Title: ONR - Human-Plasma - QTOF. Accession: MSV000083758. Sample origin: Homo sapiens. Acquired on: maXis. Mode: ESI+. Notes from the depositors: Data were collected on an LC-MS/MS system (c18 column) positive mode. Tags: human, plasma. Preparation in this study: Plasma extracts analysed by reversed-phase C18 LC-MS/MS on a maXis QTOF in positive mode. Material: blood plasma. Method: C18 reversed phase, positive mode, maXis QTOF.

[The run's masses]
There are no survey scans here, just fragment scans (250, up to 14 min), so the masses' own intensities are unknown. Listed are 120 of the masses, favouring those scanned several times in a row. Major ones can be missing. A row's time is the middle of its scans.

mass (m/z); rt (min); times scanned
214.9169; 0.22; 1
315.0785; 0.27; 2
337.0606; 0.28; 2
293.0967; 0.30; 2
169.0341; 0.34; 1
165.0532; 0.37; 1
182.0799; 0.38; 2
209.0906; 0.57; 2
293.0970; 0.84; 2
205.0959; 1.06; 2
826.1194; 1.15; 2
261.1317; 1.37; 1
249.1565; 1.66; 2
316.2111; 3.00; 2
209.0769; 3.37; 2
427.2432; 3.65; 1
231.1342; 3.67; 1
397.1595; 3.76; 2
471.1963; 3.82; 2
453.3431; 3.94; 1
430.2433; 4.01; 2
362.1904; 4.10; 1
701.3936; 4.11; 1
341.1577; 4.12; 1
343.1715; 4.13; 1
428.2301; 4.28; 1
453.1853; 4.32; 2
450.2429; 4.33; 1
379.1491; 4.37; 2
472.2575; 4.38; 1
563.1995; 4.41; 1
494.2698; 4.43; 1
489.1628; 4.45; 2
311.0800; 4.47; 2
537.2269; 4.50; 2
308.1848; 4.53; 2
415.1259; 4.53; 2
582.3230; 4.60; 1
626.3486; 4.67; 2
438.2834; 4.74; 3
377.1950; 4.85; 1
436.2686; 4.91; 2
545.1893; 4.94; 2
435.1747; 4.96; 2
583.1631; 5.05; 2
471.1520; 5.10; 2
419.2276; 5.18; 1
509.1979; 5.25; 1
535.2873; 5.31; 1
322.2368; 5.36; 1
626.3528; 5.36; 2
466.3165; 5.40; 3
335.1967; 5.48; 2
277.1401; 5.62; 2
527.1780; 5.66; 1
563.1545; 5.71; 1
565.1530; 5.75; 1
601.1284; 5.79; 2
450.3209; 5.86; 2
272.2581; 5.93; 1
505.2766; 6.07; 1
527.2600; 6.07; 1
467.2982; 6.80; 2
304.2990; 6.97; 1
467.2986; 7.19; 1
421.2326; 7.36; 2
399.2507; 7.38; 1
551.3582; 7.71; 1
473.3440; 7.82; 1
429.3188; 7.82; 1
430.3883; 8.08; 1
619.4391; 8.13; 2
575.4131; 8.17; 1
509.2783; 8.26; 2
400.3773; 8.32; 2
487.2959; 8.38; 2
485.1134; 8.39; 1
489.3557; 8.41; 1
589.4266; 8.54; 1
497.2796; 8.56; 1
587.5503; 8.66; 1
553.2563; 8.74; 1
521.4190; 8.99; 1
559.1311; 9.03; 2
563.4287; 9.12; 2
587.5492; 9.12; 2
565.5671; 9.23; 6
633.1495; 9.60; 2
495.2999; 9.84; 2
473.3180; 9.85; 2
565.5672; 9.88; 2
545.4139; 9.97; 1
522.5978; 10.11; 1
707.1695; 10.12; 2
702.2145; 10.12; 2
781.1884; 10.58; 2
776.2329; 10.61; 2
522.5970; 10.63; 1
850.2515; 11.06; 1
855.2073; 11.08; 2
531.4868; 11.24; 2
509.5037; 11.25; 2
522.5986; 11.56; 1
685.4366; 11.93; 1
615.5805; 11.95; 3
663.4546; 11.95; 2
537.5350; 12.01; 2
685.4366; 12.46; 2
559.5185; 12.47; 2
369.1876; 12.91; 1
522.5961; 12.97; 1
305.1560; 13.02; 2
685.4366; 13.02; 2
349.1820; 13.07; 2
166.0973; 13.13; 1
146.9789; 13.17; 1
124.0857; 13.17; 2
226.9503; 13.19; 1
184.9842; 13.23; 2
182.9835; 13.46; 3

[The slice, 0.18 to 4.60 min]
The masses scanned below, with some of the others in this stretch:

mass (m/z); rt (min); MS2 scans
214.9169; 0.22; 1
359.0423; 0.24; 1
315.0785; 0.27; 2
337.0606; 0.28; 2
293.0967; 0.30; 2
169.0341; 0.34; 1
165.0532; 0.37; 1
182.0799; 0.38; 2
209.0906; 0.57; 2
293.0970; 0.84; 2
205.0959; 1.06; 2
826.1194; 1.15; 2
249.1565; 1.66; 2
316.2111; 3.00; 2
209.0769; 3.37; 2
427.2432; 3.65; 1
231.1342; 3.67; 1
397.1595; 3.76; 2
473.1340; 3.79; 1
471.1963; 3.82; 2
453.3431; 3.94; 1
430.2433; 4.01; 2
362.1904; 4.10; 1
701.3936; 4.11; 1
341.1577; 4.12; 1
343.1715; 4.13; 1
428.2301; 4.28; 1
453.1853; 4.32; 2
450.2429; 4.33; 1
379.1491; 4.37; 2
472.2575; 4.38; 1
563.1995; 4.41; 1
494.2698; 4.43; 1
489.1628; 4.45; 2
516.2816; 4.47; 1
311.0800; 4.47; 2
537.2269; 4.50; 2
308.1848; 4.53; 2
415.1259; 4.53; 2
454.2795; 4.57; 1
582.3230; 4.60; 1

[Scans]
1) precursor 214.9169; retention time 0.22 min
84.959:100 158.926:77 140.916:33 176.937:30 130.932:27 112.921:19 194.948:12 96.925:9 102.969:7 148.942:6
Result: Reads as inorganic or metal-containing ion. Estimated probability 0.80.

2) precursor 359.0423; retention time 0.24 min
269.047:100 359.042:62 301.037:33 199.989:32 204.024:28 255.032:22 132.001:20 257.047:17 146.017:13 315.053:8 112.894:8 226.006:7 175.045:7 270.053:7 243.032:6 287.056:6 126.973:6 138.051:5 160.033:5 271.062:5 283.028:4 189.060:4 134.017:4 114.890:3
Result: Formula candidates: C15H11N4O5S+ 0.10.

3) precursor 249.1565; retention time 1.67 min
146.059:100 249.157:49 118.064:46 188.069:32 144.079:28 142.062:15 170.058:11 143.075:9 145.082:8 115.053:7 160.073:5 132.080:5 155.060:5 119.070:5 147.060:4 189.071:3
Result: Formula candidates: C14H21N2O2+ 0.11. Low-mass fragments fit 132.080 C9H10N+.

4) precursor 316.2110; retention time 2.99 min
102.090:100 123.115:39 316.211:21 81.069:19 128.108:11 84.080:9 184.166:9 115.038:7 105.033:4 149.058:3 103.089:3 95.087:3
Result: C16H30NO5+; most likely C16H29NO5 as [M+H]+. No structure assigned. Estimated probability 0.90.
Annotated peaks: 81.069 C6H9+ | 84.080 C5H10N+ | 102.090 C5H12NO+ | 115.038 C5H7O3+ | 123.115 C9H15+ | 184.166 C11H22NO+ | 316.211 C16H30NO5+ precursor
Possible structures for C16H29NO5 [M+H]+ (probability): 0.11 COC(=O)CCC(=O)OCCN1C(C)(C)CC(O)CC1(C)C | 0.03 CC1(C)CC(OC(=O)CCCC(=O)O)CC(C)(C)N1CCO (in silico) | 0.03 COC(=O)CCC(=O)OC1CC(C)(C)N(CCO)C(C)(C)C1 (in silico) | 0.83 not listed

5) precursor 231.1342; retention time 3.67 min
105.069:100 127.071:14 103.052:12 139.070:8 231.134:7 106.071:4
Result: C11H15N6+; most likely C11H14N6 as [M+H]+. No structure assigned. Estimated probability 0.79.
Possible structures for C11H14N6 [M+H]+ (probability): 0.50 2-N-[(2-methylphenyl)methyl]-1,3,5-triazine-2,4,6-triamine, Cc1ccccc1CNc1nc(N)nc(N)n1 | 0.04 2-N-[(4-methylphenyl)methyl]-1,3,5-triazine-2,4,6-triamine, Cc1ccc(CNc2nc(N)nc(N)n2)cc1 | 0.46 not listed

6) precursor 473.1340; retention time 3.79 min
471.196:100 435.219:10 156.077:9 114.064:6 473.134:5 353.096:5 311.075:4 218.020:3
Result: C18H25N4O9S+; most likely C18H24N4O9S as [M+H]+. No structure assigned. Some main peaks are unassigned, so the spectrum may be mixed.

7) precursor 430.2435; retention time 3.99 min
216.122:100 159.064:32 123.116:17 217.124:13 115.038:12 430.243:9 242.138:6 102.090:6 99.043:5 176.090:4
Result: [M+H]+ of C21H35NO8, probably COC(=O)CCC(=O)OCCN1C(C)(C)CC(OC(=O)CCC(=O)OC)CC1(C)C. Estimated probability 0.78. Class: Carboxylic acids and derivatives.
Annotated peaks: 99.043 C5H7O2+ | 102.090 C5H12NO+ | 115.038 C5H7O3+ (*C(=O)CCC(=O)OC) | 123.116 C9H15+ | 159.064 C7H11O4+ (*CCOC(=O)CCC(=O)OC) | 216.122 C10H18NO4+ | 242.138 C12H20NO4+ | 430.243 C21H36NO8+ precursor
Possible structures for C21H35NO8 [M+H]+ (probability): 0.78 COC(=O)CCC(=O)OCCN1C(C)(C)CC(OC(=O)CCC(=O)OC)CC1(C)C | 0.22 not listed

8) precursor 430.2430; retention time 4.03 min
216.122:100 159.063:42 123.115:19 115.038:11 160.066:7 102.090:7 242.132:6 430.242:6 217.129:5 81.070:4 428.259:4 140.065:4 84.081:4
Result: [M+H]+ of C21H35NO8, probably COC(=O)CCC(=O)OCCN1C(C)(C)CC(OC(=O)CCC(=O)OC)CC1(C)C. Estimated probability 0.78.
Annotated peaks: 81.070 C6H9+ | 102.090 C5H12NO+ | 115.038 C5H7O3+ (*C(=O)CCC(=O)OC) | 123.115 C9H15+ | 159.063 C7H11O4+ (*CCOC(=O)CCC(=O)OC) | 216.122 C10H18NO4+ | 430.242 C21H36NO8+ precursor
Possible structures for C21H35NO8 [M+H]+ (probability): 0.78 COC(=O)CCC(=O)OCCN1C(C)(C)CC(OC(=O)CCC(=O)OC)CC1(C)C | 0.22 not listed

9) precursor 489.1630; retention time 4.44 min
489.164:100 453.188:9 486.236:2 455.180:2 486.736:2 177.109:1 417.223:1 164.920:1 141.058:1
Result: Tentative composition C24H31ClNaO7+. A better scan would help confirm this. Estimated probability 0.75.
Annotated peaks: 177.109 C8H17O4+ | 453.188 C24H30NaO7+ | 489.164 C24H31ClNaO7+ precursor

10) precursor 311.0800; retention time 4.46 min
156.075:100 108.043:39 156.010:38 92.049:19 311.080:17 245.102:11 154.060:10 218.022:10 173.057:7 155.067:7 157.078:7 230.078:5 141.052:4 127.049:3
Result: [M+H]+ of C12H14N4O4S, probably Sulfadimethoxine, COc1cc(NS(=O)(=O)c2ccc(N)cc2)nc(OC)n1. Estimated probability 0.79. Class: Benzene and substituted derivatives.
Annotated peaks: 92.049 C6H6N+ (*c1ccc(N)cc1) | 108.043 C6H6NO+ | 154.060 C6H8N3O2+ (*Nc1cc(OC)nc(OC)n1) | 156.010 C6H6NO2S+ (*S(=O)(=O)c1ccc(N)cc1) | 156.075 C6H10N3O2+ (*Nc1cc(OC)nc(OC)n1) | 218.022 C6H8N3O4S+ (*S(=O)(=O)Nc1cc(OC)nc(OC)n1) | 245.102 C12H13N4O2+ | 311.080 C12H15N4O4S+ precursor
Possible structures for C12H14N4O4S [M+H]+ (probability): 0.79 Sulfadimethoxine, COc1cc(NS(=O)(=O)c2ccc(N)cc2)nc(OC)n1 | 0.09 sulphamoprine, COc1cc(OC)nc(NS(=O)(=O)c2ccc(N)cc2)n1 | 0.05 Sulfadoxine, COc1ncnc(NS(=O)(=O)c2ccc(N)cc2)c1OC | 0.07 not listed

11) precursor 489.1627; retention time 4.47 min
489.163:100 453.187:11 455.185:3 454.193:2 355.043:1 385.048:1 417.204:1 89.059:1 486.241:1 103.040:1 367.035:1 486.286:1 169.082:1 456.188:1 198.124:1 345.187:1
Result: Tentative composition C24H31ClNaO7+. A better scan would help confirm this. Estimated probability 0.75.
Annotated peaks: 169.082 C7H14NaO3+ | 453.187 C24H30NaO7+ | 489.163 C24H31ClNaO7+ precursor

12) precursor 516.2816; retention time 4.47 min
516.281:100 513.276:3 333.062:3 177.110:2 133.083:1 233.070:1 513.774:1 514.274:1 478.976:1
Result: Tentative composition C22H46NO10S+. A better scan would help confirm this.

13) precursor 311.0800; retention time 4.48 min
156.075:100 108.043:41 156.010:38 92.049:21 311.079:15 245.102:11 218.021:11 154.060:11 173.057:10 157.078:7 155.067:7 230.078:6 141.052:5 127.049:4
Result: [M+H]+ of C12H14N4O4S, probably Sulfadimethoxine, COc1cc(NS(=O)(=O)c2ccc(N)cc2)nc(OC)n1. Estimated probability 0.79.
Annotated peaks: 92.049 C6H6N+ (*c1ccc(N)cc1) | 108.043 C6H6NO+ | 127.049 C5H7N2O2+ | 154.060 C6H8N3O2+ (*Nc1cc(OC)nc(OC)n1) | 156.010 C6H6NO2S+ (*S(=O)(=O)c1ccc(N)cc1) | 156.075 C6H10N3O2+ (*Nc1cc(OC)nc(OC)n1) | 218.021 C6H8N3O4S+ (*S(=O)(=O)Nc1cc(OC)nc(OC)n1) | 245.102 C12H13N4O2+ | 311.079 C12H15N4O4S+ precursor
Possible structures for C12H14N4O4S [M+H]+ (probability): 0.79 Sulfadimethoxine, COc1cc(NS(=O)(=O)c2ccc(N)cc2)nc(OC)n1 | 0.09 sulphamoprine, COc1cc(OC)nc(NS(=O)(=O)c2ccc(N)cc2)n1 | 0.05 Sulfadoxine, COc1ncnc(NS(=O)(=O)c2ccc(N)cc2)c1OC | 0.07 not listed

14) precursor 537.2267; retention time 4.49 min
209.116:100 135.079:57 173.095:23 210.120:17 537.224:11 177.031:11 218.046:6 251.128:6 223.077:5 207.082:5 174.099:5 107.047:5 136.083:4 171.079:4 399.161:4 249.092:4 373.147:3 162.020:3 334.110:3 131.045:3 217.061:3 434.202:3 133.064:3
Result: C26H37N2O8S+; most likely C26H36N2O8S as [M+H]+. No structure assigned. Estimated probability 0.79.
Annotated peaks: 107.047 C7H7O+ | 135.079 C9H11O+ | 171.079 C12H11O+ | 173.095 C12H13O+ | 207.082 C12H15OS+ | 209.116 C12H17O3+ | 218.046 C8H12NO4S+ | 537.224 C26H37N2O8S+ precursor
Possible structures for C26H36N2O8S [M+H]+ (probability): 0.16 CC(C)(c1ccc(OCC(O)CO)cc1)c1ccc(OCC(O)CSCC(N)C(=O)NCC(=O)O)cc1 (in silico) | 0.84 not listed

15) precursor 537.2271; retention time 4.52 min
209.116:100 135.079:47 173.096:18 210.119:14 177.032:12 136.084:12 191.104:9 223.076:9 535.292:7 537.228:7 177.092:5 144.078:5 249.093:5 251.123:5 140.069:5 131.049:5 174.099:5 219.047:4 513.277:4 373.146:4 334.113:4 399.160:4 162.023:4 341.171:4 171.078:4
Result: C26H37N2O8S+; most likely C26H36N2O8S as [M+H]+. No structure assigned. Estimated probability 0.79.
Annotated peaks: 131.049 C9H7O+ | 135.079 C9H11O+ | 140.069 C7H10NO2+ | 144.078 C10H10N+ | 177.092 C8H17O2S+ | 191.104 C12H15O2+ | 209.116 C12H17O3+ | 223.076 C12H15O2S+ | 537.228 C26H37N2O8S+ precursor
Possible structures for C26H36N2O8S [M+H]+ (probability): 0.16 CC(C)(c1ccc(OCC(O)CO)cc1)c1ccc(OCC(O)CSCC(N)C(=O)NCC(=O)O)cc1 (in silico) | 0.84 not listed

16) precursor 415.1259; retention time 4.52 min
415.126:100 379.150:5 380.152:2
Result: Tentative composition C25H25ClNaS+. A better scan would help confirm this.

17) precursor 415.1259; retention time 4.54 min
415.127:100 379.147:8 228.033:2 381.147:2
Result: Tentative composition C25H25ClNaS+. A better scan would help confirm this. Estimated probability 0.78.
Annotated peaks: 379.147 C25H24NaS+ | 415.127 C25H25ClNaS+ precursor

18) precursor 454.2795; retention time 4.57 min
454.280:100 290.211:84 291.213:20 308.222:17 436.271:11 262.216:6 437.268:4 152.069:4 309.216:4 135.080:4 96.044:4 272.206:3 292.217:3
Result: C24H40NO7+; most likely C24H39NO7 as [M+H]+. No structure assigned. Estimated probability 0.87.
Annotated peaks: 96.044 C5H6NO+ | 135.080 C9H11O+ | 152.069 C8H10NO2+ | 262.216 C17H28NO+ | 290.211 C18H28NO2+ | 308.222 C18H30NO3+ | 309.216 C22H29O+ | 454.280 C24H40NO7+ precursor

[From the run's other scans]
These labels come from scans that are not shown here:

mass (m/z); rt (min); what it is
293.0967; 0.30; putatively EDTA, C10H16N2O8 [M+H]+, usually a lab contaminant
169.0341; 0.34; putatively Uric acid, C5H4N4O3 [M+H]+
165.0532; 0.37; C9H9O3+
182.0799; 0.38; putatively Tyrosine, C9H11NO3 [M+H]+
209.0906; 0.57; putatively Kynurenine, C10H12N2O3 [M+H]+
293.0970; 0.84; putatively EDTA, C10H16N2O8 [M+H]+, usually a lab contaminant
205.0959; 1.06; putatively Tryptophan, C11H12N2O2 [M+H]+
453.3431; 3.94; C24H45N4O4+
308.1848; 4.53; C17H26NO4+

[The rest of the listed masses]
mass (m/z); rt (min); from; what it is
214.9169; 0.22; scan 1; probably an inorganic or metal-containing ion
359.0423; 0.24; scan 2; unassigned
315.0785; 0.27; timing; probably [M+Na]+ of the molecule that gives 293.0967 (putatively EDTA), usually a lab contaminant
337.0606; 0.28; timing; probably [M+2Na-H]+ of the molecule that gives 293.0967 (putatively EDTA), usually a lab contaminant
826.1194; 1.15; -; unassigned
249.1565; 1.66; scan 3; unassigned
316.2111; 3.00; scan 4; probably C16H29NO5 [M+H]+
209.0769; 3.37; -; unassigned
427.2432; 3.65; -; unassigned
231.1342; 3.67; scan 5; probably C11H14N6 [M+H]+
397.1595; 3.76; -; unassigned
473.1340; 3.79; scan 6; probably C18H24N4O9S [M+H]+ (the spectrum may be mixed)
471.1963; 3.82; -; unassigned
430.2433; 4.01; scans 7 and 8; likely COC(=O)CCC(=O)OCCN1C(C)(C)CC(OC(=O)CCC(=O)OC)CC1(C)C, C21H35NO8 [M+H]+, usually a lab contaminant
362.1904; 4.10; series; likely an ethoxylated polymer, in a series 44.026 Da apart in neutral mass
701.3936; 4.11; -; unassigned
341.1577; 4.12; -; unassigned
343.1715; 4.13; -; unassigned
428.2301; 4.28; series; likely an ethoxylated polymer, in a series 44.026 Da apart in neutral mass
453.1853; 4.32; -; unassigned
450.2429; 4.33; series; likely an ethoxylated polymer, in a series 44.026 Da apart in neutral mass
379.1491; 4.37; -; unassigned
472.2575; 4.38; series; likely an ethoxylated polymer, in a series 44.026 Da apart in neutral mass
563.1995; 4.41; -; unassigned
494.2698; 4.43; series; likely an ethoxylated polymer, in a series 44.026 Da apart in neutral mass
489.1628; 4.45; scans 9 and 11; tentatively C24H31ClNaO7+
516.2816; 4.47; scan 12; tentatively C22H46NO10S+, in a PEG-type series, so probably a contaminant
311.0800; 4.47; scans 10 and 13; likely Sulfadimethoxine, C12H14N4O4S [M+H]+, often an added standard
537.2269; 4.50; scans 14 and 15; probably C26H36N2O8S [M+H]+
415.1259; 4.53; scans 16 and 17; tentatively C25H25ClNaS+
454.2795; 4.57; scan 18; probably C24H39NO7 [M+H]+
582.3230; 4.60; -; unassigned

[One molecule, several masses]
- At 0.30 min, 3 masses probably come from one molecule, putatively EDTA (C10H16N2O8), usually a lab contaminant: 293.0967 [M+H]+, 315.0785 [M+Na]+ and 337.0606 [M+2Na-H]+.